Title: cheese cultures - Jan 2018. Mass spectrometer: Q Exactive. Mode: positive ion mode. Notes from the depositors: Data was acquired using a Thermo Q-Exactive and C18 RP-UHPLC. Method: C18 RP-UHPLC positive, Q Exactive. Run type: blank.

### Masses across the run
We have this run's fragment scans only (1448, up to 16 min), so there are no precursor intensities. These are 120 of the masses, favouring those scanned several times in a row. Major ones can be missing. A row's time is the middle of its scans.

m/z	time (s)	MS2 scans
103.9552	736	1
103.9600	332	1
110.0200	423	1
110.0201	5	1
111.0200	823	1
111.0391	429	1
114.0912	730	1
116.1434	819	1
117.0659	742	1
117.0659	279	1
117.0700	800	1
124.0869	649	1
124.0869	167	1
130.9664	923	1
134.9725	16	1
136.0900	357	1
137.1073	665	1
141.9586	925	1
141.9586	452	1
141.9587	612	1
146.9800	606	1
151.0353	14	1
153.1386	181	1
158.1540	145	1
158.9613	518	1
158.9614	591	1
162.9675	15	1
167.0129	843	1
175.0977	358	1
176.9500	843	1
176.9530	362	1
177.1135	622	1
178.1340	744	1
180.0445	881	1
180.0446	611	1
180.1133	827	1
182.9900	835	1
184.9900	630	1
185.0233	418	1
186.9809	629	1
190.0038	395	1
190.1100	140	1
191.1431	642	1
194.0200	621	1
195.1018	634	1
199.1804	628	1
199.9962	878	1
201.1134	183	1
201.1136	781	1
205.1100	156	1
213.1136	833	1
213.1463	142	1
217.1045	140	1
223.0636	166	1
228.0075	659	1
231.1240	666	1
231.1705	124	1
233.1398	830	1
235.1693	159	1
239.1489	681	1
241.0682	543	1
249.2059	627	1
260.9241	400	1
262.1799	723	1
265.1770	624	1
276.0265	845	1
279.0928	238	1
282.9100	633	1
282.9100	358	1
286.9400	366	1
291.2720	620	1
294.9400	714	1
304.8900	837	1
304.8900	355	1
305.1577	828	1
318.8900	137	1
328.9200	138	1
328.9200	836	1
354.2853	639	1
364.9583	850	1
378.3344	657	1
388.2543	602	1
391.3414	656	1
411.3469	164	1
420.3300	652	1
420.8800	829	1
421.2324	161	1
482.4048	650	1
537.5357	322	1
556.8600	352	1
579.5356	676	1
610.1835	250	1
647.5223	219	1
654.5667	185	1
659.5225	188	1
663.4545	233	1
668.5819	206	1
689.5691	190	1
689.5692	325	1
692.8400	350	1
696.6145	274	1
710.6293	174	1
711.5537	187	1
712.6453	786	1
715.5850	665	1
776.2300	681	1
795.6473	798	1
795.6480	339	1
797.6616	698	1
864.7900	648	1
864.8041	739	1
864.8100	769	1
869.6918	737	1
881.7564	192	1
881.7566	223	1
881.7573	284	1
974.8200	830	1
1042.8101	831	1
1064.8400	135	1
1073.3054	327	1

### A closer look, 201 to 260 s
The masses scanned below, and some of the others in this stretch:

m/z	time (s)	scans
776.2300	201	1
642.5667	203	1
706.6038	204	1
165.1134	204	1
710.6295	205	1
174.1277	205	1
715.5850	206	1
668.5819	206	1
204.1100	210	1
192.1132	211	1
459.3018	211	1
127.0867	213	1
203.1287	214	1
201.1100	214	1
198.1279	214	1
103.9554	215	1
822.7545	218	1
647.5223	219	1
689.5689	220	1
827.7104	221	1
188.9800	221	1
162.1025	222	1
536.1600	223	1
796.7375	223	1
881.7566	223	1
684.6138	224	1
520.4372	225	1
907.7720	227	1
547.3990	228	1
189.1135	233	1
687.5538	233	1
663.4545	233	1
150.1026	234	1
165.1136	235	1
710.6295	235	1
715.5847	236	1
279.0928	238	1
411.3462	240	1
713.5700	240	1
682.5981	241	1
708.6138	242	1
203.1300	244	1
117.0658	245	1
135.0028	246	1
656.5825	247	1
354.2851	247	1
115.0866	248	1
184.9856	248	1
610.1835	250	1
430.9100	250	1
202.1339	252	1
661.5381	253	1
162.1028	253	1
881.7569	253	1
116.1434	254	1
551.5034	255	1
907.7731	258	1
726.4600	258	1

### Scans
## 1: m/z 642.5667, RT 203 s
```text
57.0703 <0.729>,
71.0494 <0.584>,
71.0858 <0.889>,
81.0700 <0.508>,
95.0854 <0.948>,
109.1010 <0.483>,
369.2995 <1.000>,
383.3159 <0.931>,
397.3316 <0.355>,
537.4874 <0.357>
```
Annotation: Level 3: TG 35:0 | C38H72O6 | [M+NH4]+.
Peaks: 57.0703 = C4H9+; 71.0494 = C4H7O+; 71.0858 = C5H11+; 81.0700 = C6H9+; 95.0854 = C7H11+; 109.1010 = C8H13+; 369.2995 = C22H41O4+; 383.3159 = C23H43O4+; 397.3316 = C24H45O4+; 537.4874 = C34H65O4+

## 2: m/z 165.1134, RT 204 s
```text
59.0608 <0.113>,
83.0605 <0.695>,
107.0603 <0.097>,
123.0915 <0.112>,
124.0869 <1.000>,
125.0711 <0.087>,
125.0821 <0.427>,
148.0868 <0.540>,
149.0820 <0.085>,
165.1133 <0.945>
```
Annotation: The ion is C8H13N4+.
Peaks: 59.0608 = C2H7N2+; 83.0605 = C4H7N2+; 107.0603 = C6H7N2+; 123.0915 = C7H11N2+; 124.0869 = C6H10N3+; 125.0821 = C5H9N4+; 148.0868 = C8H10N3+; 149.0820 = C7H9N4+; 165.1133 = C8H13N4+ precursor

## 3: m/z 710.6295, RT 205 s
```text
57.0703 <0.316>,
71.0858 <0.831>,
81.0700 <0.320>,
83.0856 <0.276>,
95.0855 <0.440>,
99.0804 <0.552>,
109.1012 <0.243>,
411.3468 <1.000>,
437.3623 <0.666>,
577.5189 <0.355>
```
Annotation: triacylglycerol; TG 40:1; C43H80O6; [M+NH4]+.
Peaks: 57.0703 = C4H9+; 71.0858 = C5H11+; 81.0700 = C6H9+; 83.0856 = C6H11+; 95.0855 = C7H11+; 99.0804 = C6H11O+; 109.1012 = C8H13+; 411.3468 = C25H47O4+; 437.3623 = C27H49O4+; 577.5189 = C37H69O4+

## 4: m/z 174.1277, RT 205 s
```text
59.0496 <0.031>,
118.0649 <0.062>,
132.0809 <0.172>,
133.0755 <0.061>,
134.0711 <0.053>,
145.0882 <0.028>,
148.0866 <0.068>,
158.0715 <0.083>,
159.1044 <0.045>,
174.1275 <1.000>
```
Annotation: Likely formula C12H15N ([M+H]+, ion C12H16N+).
Ranked candidates for C12H15N [M+H]+: 2,2,4-Trimethyl-1,2-dihydroquinoline, CC1=CC(C)(C)Nc2ccccc21 (0.31); none of these (0.69)
Peaks: 118.0649 = C8H8N+; 132.0809 = C9H10N+; 145.0882 = C10H11N+•; 159.1044 = C11H13N+•; 174.1275 = C12H16N+ precursor

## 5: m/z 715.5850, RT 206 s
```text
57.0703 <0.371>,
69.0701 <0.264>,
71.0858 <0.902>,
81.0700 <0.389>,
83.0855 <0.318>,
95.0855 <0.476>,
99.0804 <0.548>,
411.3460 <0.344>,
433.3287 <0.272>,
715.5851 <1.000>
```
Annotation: Appears at about the same time as scan 3, and the two masses fit one molecule, C43H80O6, as [M+NH4]+ there and [M+Na]+ here. That would make the ion C43H80NaO6+.
Peaks: 57.0703 = C4H9+; 69.0701 = C5H9+; 71.0858 = C5H11+; 81.0700 = C6H9+; 83.0855 = C6H11+; 95.0855 = C7H11+; 99.0804 = C6H11O+; 433.3287 = C25H46NaO4+; 715.5851 = C43H80NaO6+ precursor

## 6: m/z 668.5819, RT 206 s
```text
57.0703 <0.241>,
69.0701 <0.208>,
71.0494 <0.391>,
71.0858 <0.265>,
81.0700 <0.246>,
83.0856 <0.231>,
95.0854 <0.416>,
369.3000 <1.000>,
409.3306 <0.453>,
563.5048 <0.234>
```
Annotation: Likely formula C40H74O6 ([M+NH4]+, ion C40H78NO6+).
Peaks: 57.0703 = C4H9+; 69.0701 = C5H9+; 71.0494 = C4H7O+; 71.0858 = C5H11+; 81.0700 = C6H9+; 83.0856 = C6H11+; 95.0854 = C7H11+; 369.3000 = C22H41O4+; 409.3306 = C25H45O4+; 563.5048 = C36H67O4+

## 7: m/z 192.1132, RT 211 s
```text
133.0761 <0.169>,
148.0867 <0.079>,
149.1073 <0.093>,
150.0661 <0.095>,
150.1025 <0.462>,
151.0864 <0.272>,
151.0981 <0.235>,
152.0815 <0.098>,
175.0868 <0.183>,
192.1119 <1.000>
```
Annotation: The ion is C10H14N3O+.
Peaks: 133.0761 = C8H9N2+; 148.0867 = C8H10N3+; 149.1073 = C9H13N2+; 150.0661 = C7H8N3O+; 150.1025 = C8H12N3+; 151.0864 = C8H11N2O+; 152.0815 = C7H10N3O+; 175.0868 = C10H11N2O+; 192.1119 = C10H14N3O+ precursor

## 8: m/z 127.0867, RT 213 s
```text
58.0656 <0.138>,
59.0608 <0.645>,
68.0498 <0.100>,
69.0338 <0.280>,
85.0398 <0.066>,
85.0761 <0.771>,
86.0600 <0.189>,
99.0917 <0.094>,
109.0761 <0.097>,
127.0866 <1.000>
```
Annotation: The ion is C6H11N2O+.
Peaks: 58.0656 = C3H8N+; 59.0608 = C2H7N2+; 68.0498 = C4H6N+; 69.0338 = C4H5O+; 85.0398 = C3H5N2O+; 85.0761 = C4H9N2+; 86.0600 = C4H8NO+; 99.0917 = C5H11N2+; 109.0761 = C6H9N2+; 127.0866 = C6H11N2O+ precursor

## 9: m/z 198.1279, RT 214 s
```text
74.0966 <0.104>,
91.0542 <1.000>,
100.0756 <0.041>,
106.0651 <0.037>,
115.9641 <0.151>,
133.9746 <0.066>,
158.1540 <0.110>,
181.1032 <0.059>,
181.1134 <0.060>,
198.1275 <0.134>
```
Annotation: The ion is C14H16N+.
Peaks: 91.0542 = C7H7+; 198.1275 = C14H16N+ precursor

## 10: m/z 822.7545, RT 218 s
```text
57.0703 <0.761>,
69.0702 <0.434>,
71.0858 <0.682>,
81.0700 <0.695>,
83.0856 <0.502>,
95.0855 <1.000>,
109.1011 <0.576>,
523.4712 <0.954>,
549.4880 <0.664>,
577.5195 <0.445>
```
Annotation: [M+NH4]+ of TG 48:1, C51H96O6 (rule-based lipid annotation).
Peaks: 57.0703 = C4H9+; 69.0702 = C5H9+; 71.0858 = C5H11+; 81.0700 = C6H9+; 83.0856 = C6H11+; 95.0855 = C7H11+; 109.1011 = C8H13+; 523.4712 = C33H63O4+; 549.4880 = C35H65O4+; 577.5195 = C37H69O4+

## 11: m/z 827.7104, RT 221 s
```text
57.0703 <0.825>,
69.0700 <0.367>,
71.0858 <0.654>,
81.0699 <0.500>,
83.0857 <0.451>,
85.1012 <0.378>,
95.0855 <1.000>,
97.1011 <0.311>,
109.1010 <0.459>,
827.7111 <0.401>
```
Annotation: Likely formula C51H96O6 ([M+Na]+, ion C51H96NaO6+). Class: Glycerolipids.
Peaks: 57.0703 = C4H9+; 69.0700 = C5H9+; 71.0858 = C5H11+; 81.0699 = C6H9+; 83.0857 = C6H11+; 85.1012 = C6H13+; 95.0855 = C7H11+; 97.1011 = C7H13+; 109.1010 = C8H13+; 827.7111 = C51H96NaO6+ precursor

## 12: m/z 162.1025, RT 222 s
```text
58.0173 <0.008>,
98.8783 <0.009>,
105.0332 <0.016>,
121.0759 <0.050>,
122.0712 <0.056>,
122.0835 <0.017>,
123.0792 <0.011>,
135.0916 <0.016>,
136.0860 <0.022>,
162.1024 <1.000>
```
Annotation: The ion is C9H12N3+.
Peaks: 121.0759 = C7H9N2+; 122.0712 = C6H8N3+; 122.0835 = C7H10N2+•; 135.0916 = C8H11N2+; 136.0860 = C7H10N3+; 162.1024 = C9H12N3+ precursor

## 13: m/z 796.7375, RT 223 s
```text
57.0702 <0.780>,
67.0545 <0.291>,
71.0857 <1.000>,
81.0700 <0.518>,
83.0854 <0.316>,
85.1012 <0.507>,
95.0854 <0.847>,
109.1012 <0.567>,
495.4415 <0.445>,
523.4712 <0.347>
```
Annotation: Likely formula C49H94O6 ([M+NH4]+, ion C49H98NO6+).
Peaks: 57.0702 = C4H9+; 67.0545 = C5H7+; 71.0857 = C5H11+; 81.0700 = C6H9+; 83.0854 = C6H11+; 85.1012 = C6H13+; 95.0854 = C7H11+; 109.1012 = C8H13+; 495.4415 = C31H59O4+; 523.4712 = C33H63O4+

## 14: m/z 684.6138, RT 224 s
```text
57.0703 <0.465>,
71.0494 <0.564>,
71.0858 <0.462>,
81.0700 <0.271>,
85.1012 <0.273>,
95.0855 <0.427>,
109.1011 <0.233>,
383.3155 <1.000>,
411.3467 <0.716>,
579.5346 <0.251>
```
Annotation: Likely formula C41H78O6 ([M+NH4]+, ion C41H82NO6+).
Peaks: 57.0703 = C4H9+; 71.0494 = C4H7O+; 71.0858 = C5H11+; 81.0700 = C6H9+; 85.1012 = C6H13+; 95.0855 = C7H11+; 109.1011 = C8H13+; 383.3155 = C23H43O4+; 411.3467 = C25H47O4+; 579.5346 = C37H71O4+

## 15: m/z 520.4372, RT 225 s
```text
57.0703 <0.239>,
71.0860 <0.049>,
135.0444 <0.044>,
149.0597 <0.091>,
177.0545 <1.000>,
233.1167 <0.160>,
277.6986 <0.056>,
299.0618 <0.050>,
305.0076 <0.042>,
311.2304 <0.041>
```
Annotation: Likely formula C32H54O4 ([M+NH4]+, ion C32H58NO4+).
Peaks: 57.0703 = C4H9+; 71.0860 = C5H11+; 135.0444 = C8H7O2+; 149.0597 = C9H9O2+; 177.0545 = C10H9O3+; 233.1167 = C14H17O3+

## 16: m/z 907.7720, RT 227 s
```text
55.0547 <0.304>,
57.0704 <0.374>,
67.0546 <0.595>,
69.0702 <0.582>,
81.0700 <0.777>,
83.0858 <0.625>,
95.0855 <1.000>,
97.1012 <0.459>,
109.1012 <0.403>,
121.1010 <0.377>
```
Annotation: Best ion formula, uncertain: C57H104NaO6+.
Peaks: 55.0547 = C4H7+; 57.0704 = C4H9+; 67.0546 = C5H7+; 69.0702 = C5H9+; 81.0700 = C6H9+; 83.0858 = C6H11+; 95.0855 = C7H11+; 97.1012 = C7H13+; 109.1012 = C8H13+; 121.1010 = C9H13+

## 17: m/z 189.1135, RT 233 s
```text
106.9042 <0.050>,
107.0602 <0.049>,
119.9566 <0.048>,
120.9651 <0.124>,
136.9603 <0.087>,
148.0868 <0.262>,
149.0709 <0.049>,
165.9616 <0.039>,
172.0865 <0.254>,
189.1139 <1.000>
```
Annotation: The ion is C10H13N4+.
Peaks: 107.0602 = C6H7N2+; 148.0868 = C8H10N3+; 172.0865 = C10H10N3+; 189.1139 = C10H13N4+ precursor

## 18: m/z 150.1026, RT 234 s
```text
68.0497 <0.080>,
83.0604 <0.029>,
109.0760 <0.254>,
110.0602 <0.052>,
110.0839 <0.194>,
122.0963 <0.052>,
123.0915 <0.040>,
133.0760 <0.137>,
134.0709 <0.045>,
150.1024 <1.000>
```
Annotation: The ion is C8H12N3+.
Peaks: 68.0497 = C4H6N+; 83.0604 = C4H7N2+; 109.0760 = C6H9N2+; 123.0915 = C7H11N2+; 133.0760 = C8H9N2+; 134.0709 = C7H8N3+; 150.1024 = C8H12N3+ precursor

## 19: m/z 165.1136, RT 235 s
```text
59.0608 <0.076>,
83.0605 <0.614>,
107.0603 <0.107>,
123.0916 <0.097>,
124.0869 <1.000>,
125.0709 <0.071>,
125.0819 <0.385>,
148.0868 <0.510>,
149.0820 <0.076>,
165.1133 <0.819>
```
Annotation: The ion is C8H13N4+.
Peaks: 59.0608 = C2H7N2+; 83.0605 = C4H7N2+; 107.0603 = C6H7N2+; 123.0916 = C7H11N2+; 124.0869 = C6H10N3+; 125.0819 = C5H9N4+; 148.0868 = C8H10N3+; 149.0820 = C7H9N4+; 165.1133 = C8H13N4+ precursor

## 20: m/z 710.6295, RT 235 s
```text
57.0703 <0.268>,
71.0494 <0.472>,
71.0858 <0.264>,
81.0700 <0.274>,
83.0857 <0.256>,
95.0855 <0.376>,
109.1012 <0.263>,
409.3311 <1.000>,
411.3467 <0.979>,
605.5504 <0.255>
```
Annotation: Best ion formula, uncertain: C43H84NO6+.
Peaks: 57.0703 = C4H9+; 71.0494 = C4H7O+; 71.0858 = C5H11+; 81.0700 = C6H9+; 83.0857 = C6H11+; 95.0855 = C7H11+; 109.1012 = C8H13+; 409.3311 = C25H45O4+; 411.3467 = C25H47O4+; 605.5504 = C39H73O4+

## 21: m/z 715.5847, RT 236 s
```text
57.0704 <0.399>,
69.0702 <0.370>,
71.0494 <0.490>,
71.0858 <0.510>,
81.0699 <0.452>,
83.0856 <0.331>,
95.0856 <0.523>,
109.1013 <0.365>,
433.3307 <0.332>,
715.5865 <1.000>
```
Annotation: Likely formula C43H80O6 ([M+Na]+, ion C43H80NaO6+).
Peaks: 57.0704 = C4H9+; 69.0702 = C5H9+; 71.0494 = C4H7O+; 71.0858 = C5H11+; 81.0699 = C6H9+; 83.0856 = C6H11+; 95.0856 = C7H11+; 109.1013 = C8H13+; 715.5865 = C43H80NaO6+ precursor

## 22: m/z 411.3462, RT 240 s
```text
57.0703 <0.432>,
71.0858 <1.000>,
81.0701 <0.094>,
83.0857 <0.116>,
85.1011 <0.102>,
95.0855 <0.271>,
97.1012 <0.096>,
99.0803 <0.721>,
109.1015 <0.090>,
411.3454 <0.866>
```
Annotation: Likely formula C25H48O5 ([M+H-H2O]+, ion C25H47O4+).
Peaks: 57.0703 = C4H9+; 71.0858 = C5H11+; 81.0701 = C6H9+; 83.0857 = C6H11+; 85.1011 = C6H13+; 95.0855 = C7H11+; 97.1012 = C7H13+; 99.0803 = C6H11O+; 109.1015 = C8H13+; 411.3454 = C25H47O4+ precursor

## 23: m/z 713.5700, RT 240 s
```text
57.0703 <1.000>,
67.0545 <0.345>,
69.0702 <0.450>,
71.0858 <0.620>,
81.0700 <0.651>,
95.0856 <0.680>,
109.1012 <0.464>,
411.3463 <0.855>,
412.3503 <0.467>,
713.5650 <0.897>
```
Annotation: Likely formula C43H78O6 ([M+Na]+, ion C43H78NaO6+). Class: Glycerolipids.
Peaks: 57.0703 = C4H9+; 67.0545 = C5H7+; 69.0702 = C5H9+; 71.0858 = C5H11+; 81.0700 = C6H9+; 95.0856 = C7H11+; 109.1012 = C8H13+; 713.5650 = C43H78NaO6+ precursor

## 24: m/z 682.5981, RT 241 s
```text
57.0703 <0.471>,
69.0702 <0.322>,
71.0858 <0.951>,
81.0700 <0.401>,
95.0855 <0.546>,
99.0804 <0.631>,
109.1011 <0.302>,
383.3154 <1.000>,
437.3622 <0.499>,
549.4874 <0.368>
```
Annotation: [M+NH4]+ of TG 38:1, C41H76O6 (rule-based lipid annotation). Only the total of carbons and double bonds is known.
Peaks: 57.0703 = C4H9+; 69.0702 = C5H9+; 71.0858 = C5H11+; 81.0700 = C6H9+; 95.0855 = C7H11+; 99.0804 = C6H11O+; 109.1011 = C8H13+; 383.3154 = C23H43O4+; 437.3622 = C27H49O4+; 549.4874 = C35H65O4+

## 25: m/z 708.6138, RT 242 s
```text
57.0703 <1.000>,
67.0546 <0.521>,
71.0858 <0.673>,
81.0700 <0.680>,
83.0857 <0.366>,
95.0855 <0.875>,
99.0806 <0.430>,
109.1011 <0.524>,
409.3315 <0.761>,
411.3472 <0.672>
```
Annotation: Comes out with scan 23, and the two masses fit one molecule, C43H78O6, as [M+Na]+ there and [M+NH4]+ here. Lipid: TG 40:2 (C43H78O6, [M+NH4]+).
Peaks: 57.0703 = C4H9+; 67.0546 = C5H7+; 71.0858 = C5H11+; 81.0700 = C6H9+; 83.0857 = C6H11+; 95.0855 = C7H11+; 99.0806 = C6H11O+; 109.1011 = C8H13+; 409.3315 = C25H45O4+; 411.3472 = C25H47O4+

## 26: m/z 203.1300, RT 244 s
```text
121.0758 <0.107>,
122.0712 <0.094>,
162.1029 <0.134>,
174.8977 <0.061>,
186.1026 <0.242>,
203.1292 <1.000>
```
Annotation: The ion is C11H15N4+.
Peaks: 121.0758 = C7H9N2+; 122.0712 = C6H8N3+; 162.1029 = C9H12N3+; 186.1026 = C11H12N3+; 203.1292 = C11H15N4+ precursor

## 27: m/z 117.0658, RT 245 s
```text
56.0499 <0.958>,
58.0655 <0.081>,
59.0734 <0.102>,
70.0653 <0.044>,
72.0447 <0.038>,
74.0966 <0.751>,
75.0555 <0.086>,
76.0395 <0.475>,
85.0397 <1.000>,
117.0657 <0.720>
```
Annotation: The ion is C4H9N2O2+.
Peaks: 56.0499 = C3H6N+; 58.0655 = C3H8N+; 75.0555 = C2H7N2O+; 76.0395 = C2H6NO2+; 85.0397 = C3H5N2O+; 117.0657 = C4H9N2O2+ precursor

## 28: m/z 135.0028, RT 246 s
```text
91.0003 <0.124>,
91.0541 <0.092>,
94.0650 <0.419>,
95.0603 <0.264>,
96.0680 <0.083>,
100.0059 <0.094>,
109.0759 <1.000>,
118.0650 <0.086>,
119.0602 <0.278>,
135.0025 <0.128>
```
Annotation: Formula: undetermined. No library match.

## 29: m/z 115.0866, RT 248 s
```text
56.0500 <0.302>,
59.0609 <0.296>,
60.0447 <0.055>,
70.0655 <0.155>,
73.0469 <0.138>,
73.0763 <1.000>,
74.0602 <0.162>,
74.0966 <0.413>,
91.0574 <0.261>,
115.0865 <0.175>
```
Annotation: Likely formula C5H10N2O ([M+H]+, ion C5H11N2O+).
Ranked candidates for C5H10N2O [M+H]+: N-(1-aminopropylidene)acetamide, CCC(N)=NC(C)=O (0.06); N-ethanimidoyl-N-methylacetamide, CC(=N)N(C)C(C)=O (0.05); none of these (0.89)
Peaks: 56.0500 = C3H6N+; 59.0609 = C2H7N2+; 60.0447 = C2H6NO+; 70.0655 = C4H8N+; 73.0763 = C3H9N2+; 74.0602 = C3H8NO+; 115.0865 = C5H11N2O+ precursor

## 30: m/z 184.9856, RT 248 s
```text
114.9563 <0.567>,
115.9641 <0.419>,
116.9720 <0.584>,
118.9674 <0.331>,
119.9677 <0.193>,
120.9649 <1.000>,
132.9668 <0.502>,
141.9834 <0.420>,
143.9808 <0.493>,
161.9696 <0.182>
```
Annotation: Reads as inorganic or metal-containing ion.

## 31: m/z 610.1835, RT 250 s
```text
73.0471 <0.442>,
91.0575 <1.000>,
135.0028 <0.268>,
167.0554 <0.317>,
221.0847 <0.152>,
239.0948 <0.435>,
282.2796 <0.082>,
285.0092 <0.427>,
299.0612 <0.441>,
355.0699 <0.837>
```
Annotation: Reads as siloxane background ion.

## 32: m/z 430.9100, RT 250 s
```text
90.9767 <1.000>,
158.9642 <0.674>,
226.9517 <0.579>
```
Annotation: Reads as salt cluster ion.

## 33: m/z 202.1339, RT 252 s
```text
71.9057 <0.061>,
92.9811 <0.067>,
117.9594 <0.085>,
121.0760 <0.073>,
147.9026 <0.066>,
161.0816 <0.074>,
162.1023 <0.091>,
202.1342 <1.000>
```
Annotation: Likely formula C12H15N3 ([M+H]+, ion C12H16N3+).

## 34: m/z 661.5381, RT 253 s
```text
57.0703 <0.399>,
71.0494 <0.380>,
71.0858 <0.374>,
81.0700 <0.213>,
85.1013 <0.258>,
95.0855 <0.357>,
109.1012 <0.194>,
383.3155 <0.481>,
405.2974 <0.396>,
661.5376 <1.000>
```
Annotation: Likely formula C39H74O6 ([M+Na]+, ion C39H74NaO6+).
Peaks: 57.0703 = C4H9+; 71.0494 = C4H7O+; 71.0858 = C5H11+; 81.0700 = C6H9+; 85.1013 = C6H13+; 95.0855 = C7H11+; 109.1012 = C8H13+; 383.3155 = C23H43O4+; 405.2974 = C23H42NaO4+; 661.5376 = C39H74NaO6+ precursor

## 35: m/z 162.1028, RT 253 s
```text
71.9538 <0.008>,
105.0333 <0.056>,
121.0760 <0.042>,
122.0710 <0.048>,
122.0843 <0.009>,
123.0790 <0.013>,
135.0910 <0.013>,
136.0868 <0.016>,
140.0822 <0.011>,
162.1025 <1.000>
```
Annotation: The ion is C9H12N3+.
Peaks: 121.0760 = C7H9N2+; 122.0710 = C6H8N3+; 122.0843 = C7H10N2+•; 135.0910 = C8H11N2+; 136.0868 = C7H10N3+; 162.1025 = C9H12N3+ precursor

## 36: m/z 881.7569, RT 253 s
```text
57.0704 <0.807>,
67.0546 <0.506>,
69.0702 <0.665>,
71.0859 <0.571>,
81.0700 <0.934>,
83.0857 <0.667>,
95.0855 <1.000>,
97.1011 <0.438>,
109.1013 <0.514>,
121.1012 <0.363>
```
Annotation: Likely formula C55H102O6 ([M+Na]+, ion C55H102NaO6+). Class: Glycerolipids.
Peaks: 57.0704 = C4H9+; 67.0546 = C5H7+; 69.0702 = C5H9+; 71.0859 = C5H11+; 81.0700 = C6H9+; 83.0857 = C6H11+; 95.0855 = C7H11+; 97.1011 = C7H13+; 109.1013 = C8H13+; 121.1012 = C9H13+

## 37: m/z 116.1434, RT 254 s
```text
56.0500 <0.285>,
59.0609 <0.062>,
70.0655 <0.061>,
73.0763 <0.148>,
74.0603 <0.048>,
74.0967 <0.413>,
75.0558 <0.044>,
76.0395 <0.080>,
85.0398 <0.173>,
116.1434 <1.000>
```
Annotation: Likely formula C7H17N ([M+H]+, ion C7H18N+).

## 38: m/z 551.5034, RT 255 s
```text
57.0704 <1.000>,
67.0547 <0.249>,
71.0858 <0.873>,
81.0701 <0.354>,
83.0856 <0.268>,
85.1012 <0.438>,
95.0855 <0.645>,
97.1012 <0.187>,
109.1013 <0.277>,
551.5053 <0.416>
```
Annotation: Best ion formula, uncertain: C35H67O4+.
Peaks: 57.0704 = C4H9+; 67.0547 = C5H7+; 71.0858 = C5H11+; 81.0701 = C6H9+; 83.0856 = C6H11+; 85.1012 = C6H13+; 95.0855 = C7H11+; 97.1012 = C7H13+; 109.1013 = C8H13+; 551.5053 = C35H67O4+ precursor

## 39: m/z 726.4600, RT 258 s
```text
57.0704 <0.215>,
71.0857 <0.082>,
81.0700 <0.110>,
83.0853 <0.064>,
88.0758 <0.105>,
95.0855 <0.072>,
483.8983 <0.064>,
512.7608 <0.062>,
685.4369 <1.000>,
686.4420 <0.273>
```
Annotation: Low-mass fragments fit 95.0855 C7H11+, 88.0758 C4H10NO+, 83.0853 C6H11+, 81.0700 C6H9+, 71.0857 C5H11+, 57.0704 C4H9+. Ranked ion formulas (unconfirmed): C35H68NO14+, score 0.12. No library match.

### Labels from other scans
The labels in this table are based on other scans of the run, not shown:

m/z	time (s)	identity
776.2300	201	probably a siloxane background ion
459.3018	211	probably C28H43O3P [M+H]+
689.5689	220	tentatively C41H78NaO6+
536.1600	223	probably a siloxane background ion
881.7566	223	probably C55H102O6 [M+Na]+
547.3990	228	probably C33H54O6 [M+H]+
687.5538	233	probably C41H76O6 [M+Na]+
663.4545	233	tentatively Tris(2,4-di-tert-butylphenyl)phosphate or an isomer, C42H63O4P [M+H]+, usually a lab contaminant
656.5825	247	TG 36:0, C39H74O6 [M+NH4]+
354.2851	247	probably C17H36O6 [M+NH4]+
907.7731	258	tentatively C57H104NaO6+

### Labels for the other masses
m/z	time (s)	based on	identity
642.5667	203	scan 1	TG 35:0, C38H72O6 [M+NH4]+
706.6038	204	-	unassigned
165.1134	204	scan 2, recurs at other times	C8H13N4+ (perhaps background, or a peak's tail)
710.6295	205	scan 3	TG 40:1, C43H80O6 [M+NH4]+
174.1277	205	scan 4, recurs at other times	probably C12H15N [M+H]+ (perhaps background, or a peak's tail)
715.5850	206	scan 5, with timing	probably [M+Na]+ of the molecule that gives 710.6295 (TG 40:1)
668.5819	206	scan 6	probably C40H74O6 [M+NH4]+
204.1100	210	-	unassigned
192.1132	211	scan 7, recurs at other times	C10H14N3O+ (perhaps background, or a peak's tail)
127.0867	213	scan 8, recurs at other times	C6H11N2O+ (perhaps background, or a peak's tail)
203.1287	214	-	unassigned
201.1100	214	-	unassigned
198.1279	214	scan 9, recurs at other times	C14H16N+ (perhaps background, or a peak's tail)
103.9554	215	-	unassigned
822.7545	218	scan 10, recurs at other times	TG 48:1, C51H96O6 [M+NH4]+ (perhaps background, or a peak's tail)
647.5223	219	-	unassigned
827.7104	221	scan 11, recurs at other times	probably C51H96O6 [M+Na]+ (perhaps background, or a peak's tail)
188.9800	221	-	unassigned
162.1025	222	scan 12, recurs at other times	C9H12N3+ (perhaps background, or a peak's tail)
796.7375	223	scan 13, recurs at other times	probably C49H94O6 [M+NH4]+ (perhaps background, or a peak's tail)
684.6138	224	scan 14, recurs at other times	probably C41H78O6 [M+NH4]+ (perhaps background, or a peak's tail)
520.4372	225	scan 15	probably C32H54O4 [M+NH4]+
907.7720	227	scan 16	tentatively C57H104NaO6+
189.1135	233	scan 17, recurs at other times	C10H13N4+ (perhaps background, or a peak's tail)
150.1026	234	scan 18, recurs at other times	C8H12N3+ (perhaps background, or a peak's tail)
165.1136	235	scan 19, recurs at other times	C8H13N4+ (perhaps background, or a peak's tail)
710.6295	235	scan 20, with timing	probably [M+NH4]+ of the molecule that gives 715.5847 (C43H80O6)
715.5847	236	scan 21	probably C43H80O6 [M+Na]+
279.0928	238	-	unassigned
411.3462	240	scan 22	probably C25H48O5 [M+H-H2O]+
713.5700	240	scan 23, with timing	probably [M+Na]+ of the molecule that gives 708.6138 (TG 40:2)
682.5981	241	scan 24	TG 38:1, C41H76O6 [M+NH4]+
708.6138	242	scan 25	TG 40:2, C43H78O6 [M+NH4]+
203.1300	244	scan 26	C11H15N4+
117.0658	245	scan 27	C4H9N2O2+
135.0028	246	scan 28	unassigned
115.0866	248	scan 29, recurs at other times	probably C5H10N2O [M+H]+ (perhaps background, or a peak's tail)
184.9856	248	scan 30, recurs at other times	probably an inorganic or metal-containing ion (perhaps background, or a peak's tail)
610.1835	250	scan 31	probably a siloxane background ion
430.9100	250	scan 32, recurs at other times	probably a salt cluster ion (perhaps background, or a peak's tail)
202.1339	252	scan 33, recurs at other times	probably C12H15N3 [M+H]+ (perhaps background, or a peak's tail)
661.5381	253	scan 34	probably C39H74O6 [M+Na]+
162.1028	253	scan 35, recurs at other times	C9H12N3+ (perhaps background, or a peak's tail)
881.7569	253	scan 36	probably C55H102O6 [M+Na]+
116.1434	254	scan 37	probably C7H17N [M+H]+
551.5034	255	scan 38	tentatively C35H67O4+
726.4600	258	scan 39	unassigned

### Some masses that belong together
- At 205 s, 2 masses probably come from one molecule, TG 40:1 (C43H80O6): 710.6295 [M+NH4]+ and 715.5850 [M+Na]+.
- At 236 s, 2 masses probably come from one molecule, C43H80O6: 715.5847 [M+Na]+ and 710.6295 [M+NH4]+.
- At 242 s, 2 masses probably come from one molecule, TG 40:2 (C43H78O6): 708.6138 [M+NH4]+ and 713.5700 [M+Na]+.